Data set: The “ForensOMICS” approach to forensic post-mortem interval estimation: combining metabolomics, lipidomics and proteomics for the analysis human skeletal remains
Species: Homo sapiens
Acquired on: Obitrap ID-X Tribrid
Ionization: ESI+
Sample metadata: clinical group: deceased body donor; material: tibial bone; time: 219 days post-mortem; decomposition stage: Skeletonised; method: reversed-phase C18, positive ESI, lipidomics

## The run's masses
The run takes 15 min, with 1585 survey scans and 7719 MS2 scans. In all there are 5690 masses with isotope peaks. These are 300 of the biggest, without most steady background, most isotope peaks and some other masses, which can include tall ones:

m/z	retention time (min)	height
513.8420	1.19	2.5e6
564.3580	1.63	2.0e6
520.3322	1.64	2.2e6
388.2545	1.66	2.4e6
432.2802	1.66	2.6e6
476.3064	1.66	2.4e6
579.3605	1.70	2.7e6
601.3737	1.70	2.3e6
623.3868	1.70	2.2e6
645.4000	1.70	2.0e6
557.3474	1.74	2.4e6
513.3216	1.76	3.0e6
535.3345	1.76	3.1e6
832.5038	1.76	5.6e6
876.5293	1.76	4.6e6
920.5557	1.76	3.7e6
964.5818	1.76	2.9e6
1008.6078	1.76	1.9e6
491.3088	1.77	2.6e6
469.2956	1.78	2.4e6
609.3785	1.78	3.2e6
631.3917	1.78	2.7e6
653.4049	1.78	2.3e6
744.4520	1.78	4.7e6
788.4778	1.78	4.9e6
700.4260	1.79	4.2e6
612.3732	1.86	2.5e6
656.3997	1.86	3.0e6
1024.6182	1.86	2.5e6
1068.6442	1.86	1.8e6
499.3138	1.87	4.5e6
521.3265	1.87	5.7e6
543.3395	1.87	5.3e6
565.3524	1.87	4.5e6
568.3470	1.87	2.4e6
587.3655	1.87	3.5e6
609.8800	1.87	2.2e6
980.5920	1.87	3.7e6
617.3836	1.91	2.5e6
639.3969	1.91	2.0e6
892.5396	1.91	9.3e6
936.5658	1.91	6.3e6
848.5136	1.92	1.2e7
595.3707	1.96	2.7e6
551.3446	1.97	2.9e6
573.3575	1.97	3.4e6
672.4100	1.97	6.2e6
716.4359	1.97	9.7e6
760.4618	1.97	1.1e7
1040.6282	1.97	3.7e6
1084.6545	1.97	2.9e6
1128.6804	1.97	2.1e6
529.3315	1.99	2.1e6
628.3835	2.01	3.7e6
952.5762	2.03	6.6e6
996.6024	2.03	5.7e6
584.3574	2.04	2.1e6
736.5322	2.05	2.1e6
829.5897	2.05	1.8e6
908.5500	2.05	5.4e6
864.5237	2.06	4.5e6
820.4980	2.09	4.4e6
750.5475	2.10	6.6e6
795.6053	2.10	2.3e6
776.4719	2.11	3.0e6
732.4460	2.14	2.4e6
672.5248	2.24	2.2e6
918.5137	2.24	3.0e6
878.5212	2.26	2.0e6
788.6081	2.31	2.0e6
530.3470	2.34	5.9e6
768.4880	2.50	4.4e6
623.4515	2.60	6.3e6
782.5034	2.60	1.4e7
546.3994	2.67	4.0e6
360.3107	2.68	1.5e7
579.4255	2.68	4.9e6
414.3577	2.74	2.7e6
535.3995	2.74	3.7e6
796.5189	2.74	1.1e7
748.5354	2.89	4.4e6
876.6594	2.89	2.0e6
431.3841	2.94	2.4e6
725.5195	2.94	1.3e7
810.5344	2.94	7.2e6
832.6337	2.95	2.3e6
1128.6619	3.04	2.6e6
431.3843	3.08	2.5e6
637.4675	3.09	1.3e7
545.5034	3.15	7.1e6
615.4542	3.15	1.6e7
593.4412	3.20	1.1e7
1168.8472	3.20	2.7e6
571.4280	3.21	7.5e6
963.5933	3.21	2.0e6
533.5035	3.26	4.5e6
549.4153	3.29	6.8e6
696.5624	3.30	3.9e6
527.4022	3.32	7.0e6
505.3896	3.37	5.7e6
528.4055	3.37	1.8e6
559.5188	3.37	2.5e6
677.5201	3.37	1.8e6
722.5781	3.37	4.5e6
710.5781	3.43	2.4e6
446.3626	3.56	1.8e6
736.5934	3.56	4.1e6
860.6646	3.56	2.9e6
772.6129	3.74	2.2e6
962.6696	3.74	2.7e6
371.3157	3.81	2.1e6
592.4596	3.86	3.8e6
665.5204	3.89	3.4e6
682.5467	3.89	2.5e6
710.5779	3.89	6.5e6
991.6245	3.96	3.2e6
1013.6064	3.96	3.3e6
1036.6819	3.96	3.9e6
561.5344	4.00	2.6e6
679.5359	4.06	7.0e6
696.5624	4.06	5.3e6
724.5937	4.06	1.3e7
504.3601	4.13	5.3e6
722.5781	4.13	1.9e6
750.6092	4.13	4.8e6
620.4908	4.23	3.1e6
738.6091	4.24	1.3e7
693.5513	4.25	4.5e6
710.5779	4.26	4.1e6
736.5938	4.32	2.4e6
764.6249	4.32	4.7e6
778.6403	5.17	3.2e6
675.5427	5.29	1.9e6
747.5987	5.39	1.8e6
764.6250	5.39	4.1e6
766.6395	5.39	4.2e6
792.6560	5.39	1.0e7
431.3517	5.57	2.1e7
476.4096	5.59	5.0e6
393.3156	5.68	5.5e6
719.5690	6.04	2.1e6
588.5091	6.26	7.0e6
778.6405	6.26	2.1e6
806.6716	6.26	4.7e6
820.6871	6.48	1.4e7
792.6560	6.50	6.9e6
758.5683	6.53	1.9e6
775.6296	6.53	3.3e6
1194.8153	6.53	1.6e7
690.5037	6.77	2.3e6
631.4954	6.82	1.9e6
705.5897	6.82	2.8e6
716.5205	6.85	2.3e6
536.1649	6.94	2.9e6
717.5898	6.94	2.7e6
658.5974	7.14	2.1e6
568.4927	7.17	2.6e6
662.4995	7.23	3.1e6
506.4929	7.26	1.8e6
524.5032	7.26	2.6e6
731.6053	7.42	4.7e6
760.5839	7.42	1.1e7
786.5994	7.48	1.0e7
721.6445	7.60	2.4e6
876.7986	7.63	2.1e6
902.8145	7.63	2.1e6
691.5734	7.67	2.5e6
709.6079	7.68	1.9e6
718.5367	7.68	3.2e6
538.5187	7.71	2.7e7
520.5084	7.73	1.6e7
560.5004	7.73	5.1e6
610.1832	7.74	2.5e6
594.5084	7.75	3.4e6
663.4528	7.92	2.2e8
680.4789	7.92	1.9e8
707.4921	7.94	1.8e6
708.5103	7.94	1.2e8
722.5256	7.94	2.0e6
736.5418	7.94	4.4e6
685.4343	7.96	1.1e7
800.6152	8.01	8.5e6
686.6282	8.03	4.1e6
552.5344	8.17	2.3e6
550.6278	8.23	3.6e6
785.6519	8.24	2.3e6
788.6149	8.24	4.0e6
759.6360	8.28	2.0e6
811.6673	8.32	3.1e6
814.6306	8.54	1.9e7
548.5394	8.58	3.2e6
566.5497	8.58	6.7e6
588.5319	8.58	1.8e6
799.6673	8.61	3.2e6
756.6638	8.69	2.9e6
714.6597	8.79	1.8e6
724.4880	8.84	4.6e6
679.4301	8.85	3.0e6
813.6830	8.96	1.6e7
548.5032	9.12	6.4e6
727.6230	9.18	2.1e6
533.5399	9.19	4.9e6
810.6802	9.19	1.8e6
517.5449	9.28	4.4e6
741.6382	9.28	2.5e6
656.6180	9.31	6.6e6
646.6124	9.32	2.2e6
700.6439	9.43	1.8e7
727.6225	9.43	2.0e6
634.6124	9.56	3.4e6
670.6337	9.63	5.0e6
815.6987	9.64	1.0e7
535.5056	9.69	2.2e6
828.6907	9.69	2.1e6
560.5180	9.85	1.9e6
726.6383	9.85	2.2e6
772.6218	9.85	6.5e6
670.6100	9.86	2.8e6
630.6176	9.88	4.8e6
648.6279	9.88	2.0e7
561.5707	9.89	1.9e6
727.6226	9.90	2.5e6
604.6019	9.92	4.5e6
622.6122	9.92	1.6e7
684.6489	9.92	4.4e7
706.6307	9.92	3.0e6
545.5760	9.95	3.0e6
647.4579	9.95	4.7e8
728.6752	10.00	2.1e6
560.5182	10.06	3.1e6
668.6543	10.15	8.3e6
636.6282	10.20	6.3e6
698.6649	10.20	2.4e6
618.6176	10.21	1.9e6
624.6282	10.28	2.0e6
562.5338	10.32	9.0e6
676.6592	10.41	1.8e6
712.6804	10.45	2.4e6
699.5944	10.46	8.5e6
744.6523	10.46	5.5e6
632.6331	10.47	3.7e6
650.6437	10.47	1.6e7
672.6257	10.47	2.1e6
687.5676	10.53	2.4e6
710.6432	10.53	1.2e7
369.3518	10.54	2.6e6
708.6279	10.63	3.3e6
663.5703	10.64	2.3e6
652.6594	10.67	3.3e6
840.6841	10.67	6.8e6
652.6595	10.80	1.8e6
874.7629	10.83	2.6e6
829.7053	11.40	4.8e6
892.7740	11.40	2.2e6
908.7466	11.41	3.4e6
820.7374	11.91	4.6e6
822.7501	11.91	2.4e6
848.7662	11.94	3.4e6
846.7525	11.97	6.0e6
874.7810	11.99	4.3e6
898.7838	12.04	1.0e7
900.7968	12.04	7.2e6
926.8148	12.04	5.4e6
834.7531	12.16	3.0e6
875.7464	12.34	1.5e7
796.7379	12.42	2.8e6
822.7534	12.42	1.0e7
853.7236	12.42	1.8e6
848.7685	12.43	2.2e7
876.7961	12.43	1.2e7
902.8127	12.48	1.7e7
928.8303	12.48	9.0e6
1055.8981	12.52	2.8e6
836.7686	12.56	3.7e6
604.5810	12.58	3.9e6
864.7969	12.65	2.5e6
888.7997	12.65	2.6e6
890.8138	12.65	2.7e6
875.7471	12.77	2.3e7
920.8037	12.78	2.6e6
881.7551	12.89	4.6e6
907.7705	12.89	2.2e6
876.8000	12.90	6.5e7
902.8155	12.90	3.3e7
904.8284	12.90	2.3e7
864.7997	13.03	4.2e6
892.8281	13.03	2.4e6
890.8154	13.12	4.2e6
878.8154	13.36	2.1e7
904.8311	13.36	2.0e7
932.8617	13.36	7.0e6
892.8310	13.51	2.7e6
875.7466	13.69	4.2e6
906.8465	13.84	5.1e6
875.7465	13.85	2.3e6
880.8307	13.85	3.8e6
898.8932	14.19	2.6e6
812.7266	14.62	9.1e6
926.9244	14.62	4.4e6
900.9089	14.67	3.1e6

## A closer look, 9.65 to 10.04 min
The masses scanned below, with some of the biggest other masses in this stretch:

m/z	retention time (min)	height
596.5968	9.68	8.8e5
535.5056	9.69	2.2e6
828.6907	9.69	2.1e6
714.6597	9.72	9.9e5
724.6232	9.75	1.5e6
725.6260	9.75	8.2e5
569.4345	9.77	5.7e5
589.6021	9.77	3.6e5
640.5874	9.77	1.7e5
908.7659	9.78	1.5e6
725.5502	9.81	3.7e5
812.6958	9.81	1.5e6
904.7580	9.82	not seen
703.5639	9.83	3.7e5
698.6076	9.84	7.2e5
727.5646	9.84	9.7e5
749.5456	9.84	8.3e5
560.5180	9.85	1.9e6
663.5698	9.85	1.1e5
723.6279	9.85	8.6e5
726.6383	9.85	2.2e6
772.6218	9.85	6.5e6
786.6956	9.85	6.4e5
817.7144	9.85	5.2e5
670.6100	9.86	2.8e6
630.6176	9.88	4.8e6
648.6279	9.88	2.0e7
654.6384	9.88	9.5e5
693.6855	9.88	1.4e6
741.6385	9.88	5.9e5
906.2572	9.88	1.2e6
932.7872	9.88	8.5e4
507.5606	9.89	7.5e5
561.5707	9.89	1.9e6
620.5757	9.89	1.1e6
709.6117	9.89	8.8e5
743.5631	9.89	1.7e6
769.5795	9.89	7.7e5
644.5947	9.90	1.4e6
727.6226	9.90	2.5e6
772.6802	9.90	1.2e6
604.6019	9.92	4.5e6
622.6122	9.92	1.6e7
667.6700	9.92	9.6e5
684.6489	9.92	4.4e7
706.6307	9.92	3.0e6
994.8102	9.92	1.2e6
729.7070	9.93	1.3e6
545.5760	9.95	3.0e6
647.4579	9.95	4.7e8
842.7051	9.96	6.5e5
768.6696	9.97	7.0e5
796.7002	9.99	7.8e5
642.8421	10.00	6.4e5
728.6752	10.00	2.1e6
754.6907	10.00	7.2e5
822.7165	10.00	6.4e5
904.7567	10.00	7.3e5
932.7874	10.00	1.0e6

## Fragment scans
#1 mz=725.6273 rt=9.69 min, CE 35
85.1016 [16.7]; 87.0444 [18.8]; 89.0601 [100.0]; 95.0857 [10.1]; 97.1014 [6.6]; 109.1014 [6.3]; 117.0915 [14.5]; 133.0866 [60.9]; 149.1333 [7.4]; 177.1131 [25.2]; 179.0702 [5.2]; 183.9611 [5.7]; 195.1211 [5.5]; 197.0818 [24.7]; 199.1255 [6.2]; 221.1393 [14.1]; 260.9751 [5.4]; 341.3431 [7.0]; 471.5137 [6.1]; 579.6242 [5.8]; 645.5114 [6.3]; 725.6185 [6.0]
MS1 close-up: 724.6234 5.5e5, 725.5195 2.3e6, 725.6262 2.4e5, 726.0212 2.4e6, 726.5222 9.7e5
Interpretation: Low-mass fragments fit 109.1014 C8H13+, 97.1014 C7H13+, 95.0857 C7H11+, 87.0444 C4H7O2+. Formula: undetermined. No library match. The spectrum may be mixed.

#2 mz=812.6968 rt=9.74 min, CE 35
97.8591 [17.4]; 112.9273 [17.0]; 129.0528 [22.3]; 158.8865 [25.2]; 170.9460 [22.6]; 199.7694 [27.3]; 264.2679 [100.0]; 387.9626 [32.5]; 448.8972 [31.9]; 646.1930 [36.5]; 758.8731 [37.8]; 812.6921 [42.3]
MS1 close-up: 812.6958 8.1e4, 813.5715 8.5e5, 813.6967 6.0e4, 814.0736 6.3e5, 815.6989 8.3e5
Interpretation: The fragments point to hexosylceramide: HexCer 18:1;O2/24:0, C48H93NO8, [M+H]+.
Peaks: m/z 812.6921 C48H94NO8+ (precursor); m/z 264.2679 C18H34N+

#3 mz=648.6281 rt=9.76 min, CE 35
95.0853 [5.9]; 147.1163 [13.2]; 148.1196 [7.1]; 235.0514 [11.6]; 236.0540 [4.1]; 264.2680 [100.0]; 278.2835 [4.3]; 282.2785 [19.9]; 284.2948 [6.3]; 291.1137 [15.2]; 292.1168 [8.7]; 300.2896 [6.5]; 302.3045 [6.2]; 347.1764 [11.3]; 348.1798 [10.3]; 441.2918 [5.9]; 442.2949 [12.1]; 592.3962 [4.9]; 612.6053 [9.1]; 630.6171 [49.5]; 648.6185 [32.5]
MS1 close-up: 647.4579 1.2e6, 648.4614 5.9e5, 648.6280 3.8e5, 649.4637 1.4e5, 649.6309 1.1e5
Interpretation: C42H82NO3+; most likely C42H81NO3 as [M+H]+. No structure assigned. Class: Sphingolipids.
Peaks: m/z 630.6171 C42H80NO2+; m/z 612.6053 C42H78NO+; m/z 302.3045 C18H40NO2+; m/z 300.2896 C18H38NO2+; m/z 284.2948 C18H38NO+; m/z 282.2785 C18H36NO+; m/z 278.2835 C19H36N+; m/z 264.2680 C18H34N+; m/z 147.1163 C11H15+; m/z 95.0853 C7H11+

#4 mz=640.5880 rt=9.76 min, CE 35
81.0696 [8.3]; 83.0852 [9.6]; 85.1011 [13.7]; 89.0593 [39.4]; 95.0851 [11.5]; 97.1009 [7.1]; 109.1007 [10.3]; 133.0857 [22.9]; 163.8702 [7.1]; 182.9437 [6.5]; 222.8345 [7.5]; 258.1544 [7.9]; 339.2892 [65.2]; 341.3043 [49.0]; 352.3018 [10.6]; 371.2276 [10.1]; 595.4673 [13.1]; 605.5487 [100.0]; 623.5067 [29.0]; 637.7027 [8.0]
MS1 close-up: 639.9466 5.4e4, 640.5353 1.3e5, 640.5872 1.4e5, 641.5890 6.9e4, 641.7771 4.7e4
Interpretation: Tentative composition C39H78NO5+. Class: Glycerolipids. The spectrum may be mixed.
Peaks: m/z 605.5487 C39H73O4+; m/z 341.3043 C21H41O3+; m/z 339.2892 C21H39O3+; m/z 109.1007 C8H13+; m/z 97.1009 C7H13+; m/z 95.0851 C7H11+; m/z 85.1011 C6H13+; m/z 83.0852 C6H11+; m/z 81.0696 C6H9+

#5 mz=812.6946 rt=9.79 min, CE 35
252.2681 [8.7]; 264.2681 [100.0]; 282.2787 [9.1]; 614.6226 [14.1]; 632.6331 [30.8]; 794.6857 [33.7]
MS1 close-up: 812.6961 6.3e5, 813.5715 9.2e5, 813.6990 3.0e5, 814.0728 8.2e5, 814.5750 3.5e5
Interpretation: HexCer 18:1;O2/24:0, C48H93NO8, [M+H]+; hexosylceramide by its class-specific fragments. Double-bond positions are not determined.
Peaks: m/z 794.6857 C48H92NO7+; m/z 632.6331 C42H82NO2+; m/z 614.6226 C42H80NO+; m/z 282.2787 C18H36NO+; m/z 264.2681 C18H34N+; m/z 252.2681 C17H34N+

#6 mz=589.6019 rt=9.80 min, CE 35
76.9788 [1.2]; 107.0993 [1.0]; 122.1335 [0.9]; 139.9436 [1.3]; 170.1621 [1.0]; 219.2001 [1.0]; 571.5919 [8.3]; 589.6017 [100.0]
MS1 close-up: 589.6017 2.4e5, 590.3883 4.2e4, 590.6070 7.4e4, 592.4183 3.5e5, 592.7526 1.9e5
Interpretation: Mass differences fit H2O to 571.5919. Ranked ion formulas (unconfirmed): C39H77N2O+, score 0.68. Top candidate: [M+H]+ of C39H76N2O. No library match.

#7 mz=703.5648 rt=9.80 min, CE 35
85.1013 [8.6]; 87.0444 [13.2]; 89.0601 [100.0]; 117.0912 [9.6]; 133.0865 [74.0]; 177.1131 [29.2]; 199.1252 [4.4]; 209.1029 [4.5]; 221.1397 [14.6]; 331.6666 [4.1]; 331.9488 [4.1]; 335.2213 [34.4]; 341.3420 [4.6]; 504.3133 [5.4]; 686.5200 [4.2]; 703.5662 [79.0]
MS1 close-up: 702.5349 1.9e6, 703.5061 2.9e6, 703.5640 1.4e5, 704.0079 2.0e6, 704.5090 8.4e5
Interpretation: Low-mass fragments fit 117.0912 C6H13O2+, 87.0444 C4H7O2+, 85.1013 C6H13+. Formula: undetermined. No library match. The spectrum may be mixed.

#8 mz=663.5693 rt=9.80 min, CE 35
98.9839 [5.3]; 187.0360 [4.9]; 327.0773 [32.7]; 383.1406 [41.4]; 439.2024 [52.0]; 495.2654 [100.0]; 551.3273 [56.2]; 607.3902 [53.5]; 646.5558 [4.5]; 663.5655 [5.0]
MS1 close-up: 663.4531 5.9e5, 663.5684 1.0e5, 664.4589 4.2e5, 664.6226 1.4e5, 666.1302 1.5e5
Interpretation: Composition C45H75O3+; not identified further. This scan alone may not settle the call. Much of the strong signal is not assigned to this ion. The spectrum may be mixed.

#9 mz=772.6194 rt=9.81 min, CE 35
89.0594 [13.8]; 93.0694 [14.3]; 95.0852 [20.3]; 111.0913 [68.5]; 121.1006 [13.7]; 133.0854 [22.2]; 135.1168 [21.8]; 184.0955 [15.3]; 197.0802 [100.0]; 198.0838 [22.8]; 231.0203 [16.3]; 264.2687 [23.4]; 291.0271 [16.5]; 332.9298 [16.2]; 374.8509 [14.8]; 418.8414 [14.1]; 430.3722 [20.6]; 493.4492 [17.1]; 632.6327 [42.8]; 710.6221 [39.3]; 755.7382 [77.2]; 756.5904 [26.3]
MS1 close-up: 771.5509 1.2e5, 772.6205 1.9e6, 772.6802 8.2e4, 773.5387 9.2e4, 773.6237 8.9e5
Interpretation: Tentative composition C44H87NO7P+.
Peaks: m/z 756.5904 C43H83NO7P+; m/z 632.6327 C42H82NO2+; m/z 264.2687 C18H34N+; m/z 197.0802 C10H13O4+; m/z 184.0955 C9H14NO3+; m/z 135.1168 C10H15+; m/z 121.1006 C9H13+; m/z 95.0852 C7H11+; m/z 93.0694 C7H9+

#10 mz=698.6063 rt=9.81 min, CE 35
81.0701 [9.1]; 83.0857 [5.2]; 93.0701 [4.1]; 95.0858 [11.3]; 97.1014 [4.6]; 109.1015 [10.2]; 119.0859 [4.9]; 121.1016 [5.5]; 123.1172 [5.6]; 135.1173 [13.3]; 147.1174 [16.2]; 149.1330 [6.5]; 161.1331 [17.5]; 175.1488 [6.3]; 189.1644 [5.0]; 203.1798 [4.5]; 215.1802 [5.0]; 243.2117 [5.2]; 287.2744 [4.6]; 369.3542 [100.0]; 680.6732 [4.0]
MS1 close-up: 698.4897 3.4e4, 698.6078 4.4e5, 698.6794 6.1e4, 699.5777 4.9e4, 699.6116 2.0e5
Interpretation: Tentative composition C45H80NO4+. This scan alone may not settle the call.

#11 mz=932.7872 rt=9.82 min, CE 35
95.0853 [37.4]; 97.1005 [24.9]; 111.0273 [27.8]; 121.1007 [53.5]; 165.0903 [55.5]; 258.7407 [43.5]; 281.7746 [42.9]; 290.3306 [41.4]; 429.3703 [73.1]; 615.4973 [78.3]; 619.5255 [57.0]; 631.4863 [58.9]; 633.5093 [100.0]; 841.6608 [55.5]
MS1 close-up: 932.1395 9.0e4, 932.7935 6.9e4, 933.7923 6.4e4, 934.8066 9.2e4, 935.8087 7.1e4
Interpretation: Composition C57H106NO8+; not identified further. Class: Glycerolipids. This scan alone may not settle the call. The spectrum may be mixed.
Peaks: m/z 619.5255 C39H71O5+; m/z 615.4973 C39H67O5+; m/z 429.3703 C29H49O2+; m/z 165.0903 C10H13O2+; m/z 121.1007 C9H13+; m/z 97.1005 C7H13+; m/z 95.0853 C7H11+

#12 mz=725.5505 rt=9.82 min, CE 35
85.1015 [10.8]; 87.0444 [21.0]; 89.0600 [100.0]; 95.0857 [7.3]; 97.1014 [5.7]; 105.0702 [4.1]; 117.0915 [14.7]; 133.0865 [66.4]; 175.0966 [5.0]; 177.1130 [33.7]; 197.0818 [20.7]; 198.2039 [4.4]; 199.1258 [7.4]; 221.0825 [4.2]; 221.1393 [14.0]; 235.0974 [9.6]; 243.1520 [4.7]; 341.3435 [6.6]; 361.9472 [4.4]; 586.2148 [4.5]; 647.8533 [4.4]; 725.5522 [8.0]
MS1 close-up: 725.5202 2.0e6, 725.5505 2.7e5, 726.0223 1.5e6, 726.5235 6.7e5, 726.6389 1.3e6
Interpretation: Low-mass fragments fit 97.1014 C7H13+, 95.0857 C7H11+, 87.0444 C4H7O2+, 85.1015 C6H13+. Formula: undetermined. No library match. The spectrum may be mixed.

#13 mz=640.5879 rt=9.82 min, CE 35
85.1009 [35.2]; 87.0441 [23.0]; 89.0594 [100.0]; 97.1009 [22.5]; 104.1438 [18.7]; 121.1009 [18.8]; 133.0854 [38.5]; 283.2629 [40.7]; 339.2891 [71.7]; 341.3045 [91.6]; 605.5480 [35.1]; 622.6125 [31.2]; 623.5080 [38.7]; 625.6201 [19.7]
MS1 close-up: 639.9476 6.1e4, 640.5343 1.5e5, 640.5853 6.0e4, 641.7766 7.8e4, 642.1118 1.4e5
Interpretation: Tentative composition C39H78NO5+. The spectrum may be mixed.
Peaks: m/z 605.5480 C39H73O4+; m/z 341.3045 C21H41O3+; m/z 339.2891 C21H39O3+; m/z 283.2629 C18H35O2+; m/z 121.1009 C9H13+; m/z 97.1009 C7H13+; m/z 87.0441 C4H7O2+; m/z 85.1009 C6H13+

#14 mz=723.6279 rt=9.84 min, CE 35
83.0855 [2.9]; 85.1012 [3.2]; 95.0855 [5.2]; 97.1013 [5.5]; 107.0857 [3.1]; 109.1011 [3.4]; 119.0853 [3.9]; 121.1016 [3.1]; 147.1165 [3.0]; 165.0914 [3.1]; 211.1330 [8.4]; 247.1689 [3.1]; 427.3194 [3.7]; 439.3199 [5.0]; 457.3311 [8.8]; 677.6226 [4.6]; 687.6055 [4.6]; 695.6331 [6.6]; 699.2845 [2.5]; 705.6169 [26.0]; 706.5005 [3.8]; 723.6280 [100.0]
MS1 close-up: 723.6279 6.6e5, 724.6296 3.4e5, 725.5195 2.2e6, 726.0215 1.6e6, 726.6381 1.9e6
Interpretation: Tentative composition C48H83O4+. This scan alone may not settle the call.
Peaks: m/z 723.6280 C48H83O4+ (precursor); m/z 705.6169 C48H81O3+; m/z 695.6331 C47H83O3+; m/z 687.6055 C48H79O2+; m/z 677.6226 C47H81O2+; m/z 457.3311 C29H45O4+; m/z 439.3199 C29H43O3+; m/z 427.3194 C28H43O3+; m/z 247.1689 C16H23O2+; m/z 211.1330 C12H19O3+; m/z 165.0914 C10H13O2+; m/z 147.1165 C11H15+; m/z 121.1016 C9H13+; m/z 119.0853 C9H11+; m/z 109.1011 C8H13+; m/z 107.0857 C8H11+; m/z 97.1013 C7H13+; m/z 95.0855 C7H11+; m/z 85.1012 C6H13+; m/z 83.0855 C6H11+

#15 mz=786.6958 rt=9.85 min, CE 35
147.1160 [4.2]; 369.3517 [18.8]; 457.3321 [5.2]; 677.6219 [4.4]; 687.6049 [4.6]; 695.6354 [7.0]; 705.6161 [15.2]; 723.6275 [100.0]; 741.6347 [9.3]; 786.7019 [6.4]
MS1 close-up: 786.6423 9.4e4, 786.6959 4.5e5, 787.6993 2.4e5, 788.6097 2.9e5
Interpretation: Tentative composition C50H92NO5+.
Peaks: m/z 786.7019 C50H92NO5+ (precursor); m/z 741.6347 C48H85O5+; m/z 723.6275 C48H83O4+; m/z 705.6161 C48H81O3+; m/z 687.6049 C48H79O2+; m/z 677.6219 C47H81O2+; m/z 369.3517 C27H45+; m/z 147.1160 C11H15+

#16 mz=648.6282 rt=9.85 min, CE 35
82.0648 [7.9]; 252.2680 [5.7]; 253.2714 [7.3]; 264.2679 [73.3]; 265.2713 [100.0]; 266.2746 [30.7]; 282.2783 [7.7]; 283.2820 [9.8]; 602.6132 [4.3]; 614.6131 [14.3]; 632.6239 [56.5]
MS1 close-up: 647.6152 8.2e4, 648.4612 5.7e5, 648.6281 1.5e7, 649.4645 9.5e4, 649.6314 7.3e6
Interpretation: The fragments point to ceramide: Cer 18:1;O2/24:1, C42H81NO3, [M+H]+.
Peaks: m/z 282.2783 C18H36NO+; m/z 264.2679 C18H34N+; m/z 252.2680 C17H34N+; m/z 82.0648 C5H8N+

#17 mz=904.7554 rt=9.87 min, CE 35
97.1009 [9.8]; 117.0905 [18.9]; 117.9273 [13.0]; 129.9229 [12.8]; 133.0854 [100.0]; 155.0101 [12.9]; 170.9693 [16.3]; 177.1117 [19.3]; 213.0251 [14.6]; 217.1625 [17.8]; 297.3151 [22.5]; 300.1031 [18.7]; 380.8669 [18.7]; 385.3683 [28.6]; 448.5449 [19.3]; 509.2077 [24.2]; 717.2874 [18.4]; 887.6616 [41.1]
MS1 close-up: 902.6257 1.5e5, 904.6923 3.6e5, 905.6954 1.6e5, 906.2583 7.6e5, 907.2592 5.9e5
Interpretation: Composition C55H102NO8+; not identified further. This scan alone may not settle the call.

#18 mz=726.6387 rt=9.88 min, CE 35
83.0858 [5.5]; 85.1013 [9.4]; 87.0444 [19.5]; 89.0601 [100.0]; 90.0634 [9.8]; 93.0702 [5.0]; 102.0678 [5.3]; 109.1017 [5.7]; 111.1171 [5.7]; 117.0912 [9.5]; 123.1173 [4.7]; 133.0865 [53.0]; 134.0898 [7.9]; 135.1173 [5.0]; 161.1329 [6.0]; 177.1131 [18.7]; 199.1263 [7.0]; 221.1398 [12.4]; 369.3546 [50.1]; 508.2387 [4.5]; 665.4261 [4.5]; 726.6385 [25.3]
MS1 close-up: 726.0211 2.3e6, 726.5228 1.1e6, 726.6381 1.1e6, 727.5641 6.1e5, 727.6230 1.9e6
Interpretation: Low-mass fragments fit 117.0912 C6H13O2+, 85.1013 C6H13+, 83.0858 C6H11+. Formula: undetermined. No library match. The spectrum may be mixed.

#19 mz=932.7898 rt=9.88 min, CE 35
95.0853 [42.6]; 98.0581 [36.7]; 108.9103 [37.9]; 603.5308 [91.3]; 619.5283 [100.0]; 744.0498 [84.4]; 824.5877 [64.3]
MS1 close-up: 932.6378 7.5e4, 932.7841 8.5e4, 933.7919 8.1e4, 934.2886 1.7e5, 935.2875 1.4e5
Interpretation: Tentative composition C57H106NO8+.
Peaks: m/z 619.5283 C39H71O5+; m/z 603.5308 C39H71O4+; m/z 95.0853 C7H11+

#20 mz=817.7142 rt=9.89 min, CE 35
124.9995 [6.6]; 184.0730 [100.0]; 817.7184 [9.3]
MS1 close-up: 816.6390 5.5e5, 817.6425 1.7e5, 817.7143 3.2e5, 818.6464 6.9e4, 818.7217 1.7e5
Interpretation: SM 42:0;O2, C47H97N2O6P, [M+H]+; sphingomyelin by its class-specific fragments.
Peaks: m/z 817.7184 C47H98N2O6P+ (precursor); m/z 184.0730 C5H15NO4P+; m/z 124.9995 C2H6O4P+

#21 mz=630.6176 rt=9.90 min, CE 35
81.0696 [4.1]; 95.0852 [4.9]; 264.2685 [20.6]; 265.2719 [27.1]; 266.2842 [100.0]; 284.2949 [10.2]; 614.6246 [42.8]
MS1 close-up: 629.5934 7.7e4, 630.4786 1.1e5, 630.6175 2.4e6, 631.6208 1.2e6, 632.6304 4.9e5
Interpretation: C42H80NO2+; most likely C42H81NO3 as [M+H-H2O]+. No structure assigned.
Peaks: m/z 284.2949 C18H38NO+; m/z 266.2842 C18H36N+; m/z 264.2685 C18H34N+; m/z 95.0852 C7H11+; m/z 81.0696 C6H9+
Possible structures for C42H79NO2 [M+H]+ (probability): N-(3-hydroxyoctadec-4-en-2-yl)tetracosa-2,4-dienamide, CCCCCCCCCCCCCC=CC(O)C(C)NC(=O)C=CC=CCCCCCCCCCCCCCCCCCCC (0.06); none of these (0.94)

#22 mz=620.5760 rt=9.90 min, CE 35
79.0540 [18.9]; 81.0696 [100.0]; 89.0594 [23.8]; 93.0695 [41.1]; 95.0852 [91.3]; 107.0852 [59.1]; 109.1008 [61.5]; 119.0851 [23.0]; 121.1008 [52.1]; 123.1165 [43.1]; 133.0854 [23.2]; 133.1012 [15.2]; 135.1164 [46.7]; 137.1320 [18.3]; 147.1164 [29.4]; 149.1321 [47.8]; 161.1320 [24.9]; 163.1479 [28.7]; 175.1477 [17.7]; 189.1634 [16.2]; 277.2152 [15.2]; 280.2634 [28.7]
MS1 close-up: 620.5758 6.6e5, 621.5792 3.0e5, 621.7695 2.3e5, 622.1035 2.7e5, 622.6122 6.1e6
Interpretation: Tentative composition C43H74NO+. Class: Prenol lipids.
Peaks: m/z 280.2634 C18H34NO+; m/z 189.1634 C14H21+; m/z 175.1477 C13H19+; m/z 163.1479 C12H19+; m/z 161.1320 C12H17+; m/z 149.1321 C11H17+; m/z 147.1164 C11H15+; m/z 137.1320 C10H17+; m/z 135.1164 C10H15+; m/z 123.1165 C9H15+; m/z 121.1008 C9H13+; m/z 119.0851 C9H11+; m/z 109.1008 C8H13+; m/z 107.0852 C8H11+; m/z 95.0852 C7H11+; m/z 93.0695 C7H9+; m/z 81.0696 C6H9+; m/z 79.0540 C6H7+

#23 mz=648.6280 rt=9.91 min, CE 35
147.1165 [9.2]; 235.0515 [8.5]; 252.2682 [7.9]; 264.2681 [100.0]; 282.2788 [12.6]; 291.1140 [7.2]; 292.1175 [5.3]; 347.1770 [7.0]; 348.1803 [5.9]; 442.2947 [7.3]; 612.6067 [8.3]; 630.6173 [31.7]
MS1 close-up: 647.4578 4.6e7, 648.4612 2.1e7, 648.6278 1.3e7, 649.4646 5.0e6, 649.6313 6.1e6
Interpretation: Composition C42H82NO3+; not identified further. Class: Sphingolipids.
Peaks: m/z 630.6173 C42H80NO2+; m/z 612.6067 C42H78NO+; m/z 282.2788 C18H36NO+; m/z 264.2681 C18H34N+; m/z 252.2682 C17H34N+; m/z 147.1165 C11H15+

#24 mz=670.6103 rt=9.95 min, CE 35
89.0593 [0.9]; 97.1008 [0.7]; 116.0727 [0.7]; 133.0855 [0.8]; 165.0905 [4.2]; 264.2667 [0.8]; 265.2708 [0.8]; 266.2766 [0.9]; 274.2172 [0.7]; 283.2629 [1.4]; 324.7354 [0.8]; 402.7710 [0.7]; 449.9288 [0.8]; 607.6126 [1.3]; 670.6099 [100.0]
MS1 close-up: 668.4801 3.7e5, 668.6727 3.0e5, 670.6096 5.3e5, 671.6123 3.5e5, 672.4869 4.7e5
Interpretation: Comes out with scan 16, and together they fit one molecule, C42H81NO3, as [M+H]+ there and [M+Na]+ here. Lipid Cer 42:2;O2 (C42H81NO3, [M+Na]+); chains and positions are not fixed. This ion alone may not settle the call.
Peaks: m/z 670.6099 C42H81NNaO3+ (precursor); m/z 283.2629 C18H35O2+; m/z 165.0905 C10H13O2+; m/z 97.1008 C7H13+

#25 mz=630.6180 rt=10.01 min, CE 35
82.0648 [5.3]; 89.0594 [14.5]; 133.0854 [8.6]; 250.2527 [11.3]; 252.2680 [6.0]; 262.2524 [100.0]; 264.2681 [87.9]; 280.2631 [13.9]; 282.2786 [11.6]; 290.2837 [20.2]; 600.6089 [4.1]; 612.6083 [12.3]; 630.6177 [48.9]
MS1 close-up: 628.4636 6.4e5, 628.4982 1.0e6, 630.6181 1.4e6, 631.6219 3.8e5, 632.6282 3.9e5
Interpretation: Composition C42H80NO2+; not identified further.
Peaks: m/z 630.6177 C42H80NO2+ (precursor); m/z 290.2837 C20H36N+; m/z 282.2786 C18H36NO+; m/z 280.2631 C18H34NO+; m/z 264.2681 C18H34N+; m/z 262.2524 C18H32N+; m/z 252.2680 C17H34N+; m/z 250.2527 C17H32N+; m/z 82.0648 C5H8N+

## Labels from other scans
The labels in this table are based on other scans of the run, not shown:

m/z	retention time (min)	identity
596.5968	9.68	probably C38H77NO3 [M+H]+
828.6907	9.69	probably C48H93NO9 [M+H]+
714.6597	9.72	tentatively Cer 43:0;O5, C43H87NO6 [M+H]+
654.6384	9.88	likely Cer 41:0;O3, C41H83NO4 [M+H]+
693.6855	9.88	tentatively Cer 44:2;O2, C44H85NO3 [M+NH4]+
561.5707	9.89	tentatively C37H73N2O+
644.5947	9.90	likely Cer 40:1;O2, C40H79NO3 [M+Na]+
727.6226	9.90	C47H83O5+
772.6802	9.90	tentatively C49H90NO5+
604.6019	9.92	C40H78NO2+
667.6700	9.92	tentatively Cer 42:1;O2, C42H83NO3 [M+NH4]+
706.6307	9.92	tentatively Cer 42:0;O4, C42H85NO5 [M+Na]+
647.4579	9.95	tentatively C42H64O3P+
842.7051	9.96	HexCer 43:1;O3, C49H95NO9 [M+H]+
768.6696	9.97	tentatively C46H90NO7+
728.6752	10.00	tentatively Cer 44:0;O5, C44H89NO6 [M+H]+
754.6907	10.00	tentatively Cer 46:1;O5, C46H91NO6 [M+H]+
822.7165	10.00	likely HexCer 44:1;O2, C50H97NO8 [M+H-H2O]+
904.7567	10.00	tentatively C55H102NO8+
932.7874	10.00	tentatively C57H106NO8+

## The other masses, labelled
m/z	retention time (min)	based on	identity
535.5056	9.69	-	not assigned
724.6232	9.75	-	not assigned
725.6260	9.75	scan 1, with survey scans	probably an isotope peak of 724.6232
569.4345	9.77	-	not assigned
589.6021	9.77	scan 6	not assigned
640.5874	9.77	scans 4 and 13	tentatively C39H78NO5+ (the spectrum may be mixed)
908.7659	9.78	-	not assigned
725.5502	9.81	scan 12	not assigned
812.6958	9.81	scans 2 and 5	HexCer 18:1;O2/24:0, C48H93NO8 [M+H]+
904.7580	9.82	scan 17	probably C55H102NO8+ (not in the survey scan, so doubtful)
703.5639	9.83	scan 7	not assigned
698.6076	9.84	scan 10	tentatively C45H80NO4+
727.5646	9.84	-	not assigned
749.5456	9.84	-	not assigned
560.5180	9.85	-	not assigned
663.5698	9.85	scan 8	probably C45H75O3+ (the spectrum may be mixed)
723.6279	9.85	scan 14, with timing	C48H83O4+, probably an in-source fragment of the molecule that gives 786.6956 (tentatively C50H92NO5+)
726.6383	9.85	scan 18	not assigned
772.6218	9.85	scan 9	tentatively C44H87NO7P+
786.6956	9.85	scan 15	tentatively C50H92NO5+
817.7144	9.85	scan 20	SM 42:0;O2, C47H97N2O6P [M+H]+
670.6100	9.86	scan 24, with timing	probably [M+Na]+ of the molecule that gives 648.6279 (Cer 18:1;O2/24:1)
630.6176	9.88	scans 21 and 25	probably C42H81NO3 [M+H-H2O]+
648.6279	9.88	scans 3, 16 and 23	Cer 18:1;O2/24:1, C42H81NO3 [M+H]+
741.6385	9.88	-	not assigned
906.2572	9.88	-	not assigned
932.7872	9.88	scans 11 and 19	probably C57H106NO8+ (the spectrum may be mixed)
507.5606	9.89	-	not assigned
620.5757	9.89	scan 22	tentatively C43H74NO+
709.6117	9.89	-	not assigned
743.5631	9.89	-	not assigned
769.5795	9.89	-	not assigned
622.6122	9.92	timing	probably [M+H]+ of the molecule that gives 644.5947 (likely Cer 40:1;O2)
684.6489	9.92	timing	probably [M+H]+ of the molecule that gives 706.6307 (tentatively Cer 42:0;O4)
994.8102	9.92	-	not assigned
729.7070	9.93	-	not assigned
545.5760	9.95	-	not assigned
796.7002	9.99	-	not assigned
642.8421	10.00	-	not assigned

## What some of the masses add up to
- At 9.88 min, 2 masses probably come from one molecule, Cer 18:1;O2/24:1 (C42H81NO3): 648.6279 [M+H]+ and 670.6100 [M+Na]+.
- At 9.90 min, 2 masses probably come from one molecule, likely Cer 40:1;O2 (C40H79NO3): 644.5947 [M+Na]+ and 622.6122 [M+H]+.
- At 9.92 min, 2 masses probably come from one molecule, tentatively Cer 42:0;O4 (C42H85NO5): 706.6307 [M+Na]+ and 684.6489 [M+H]+.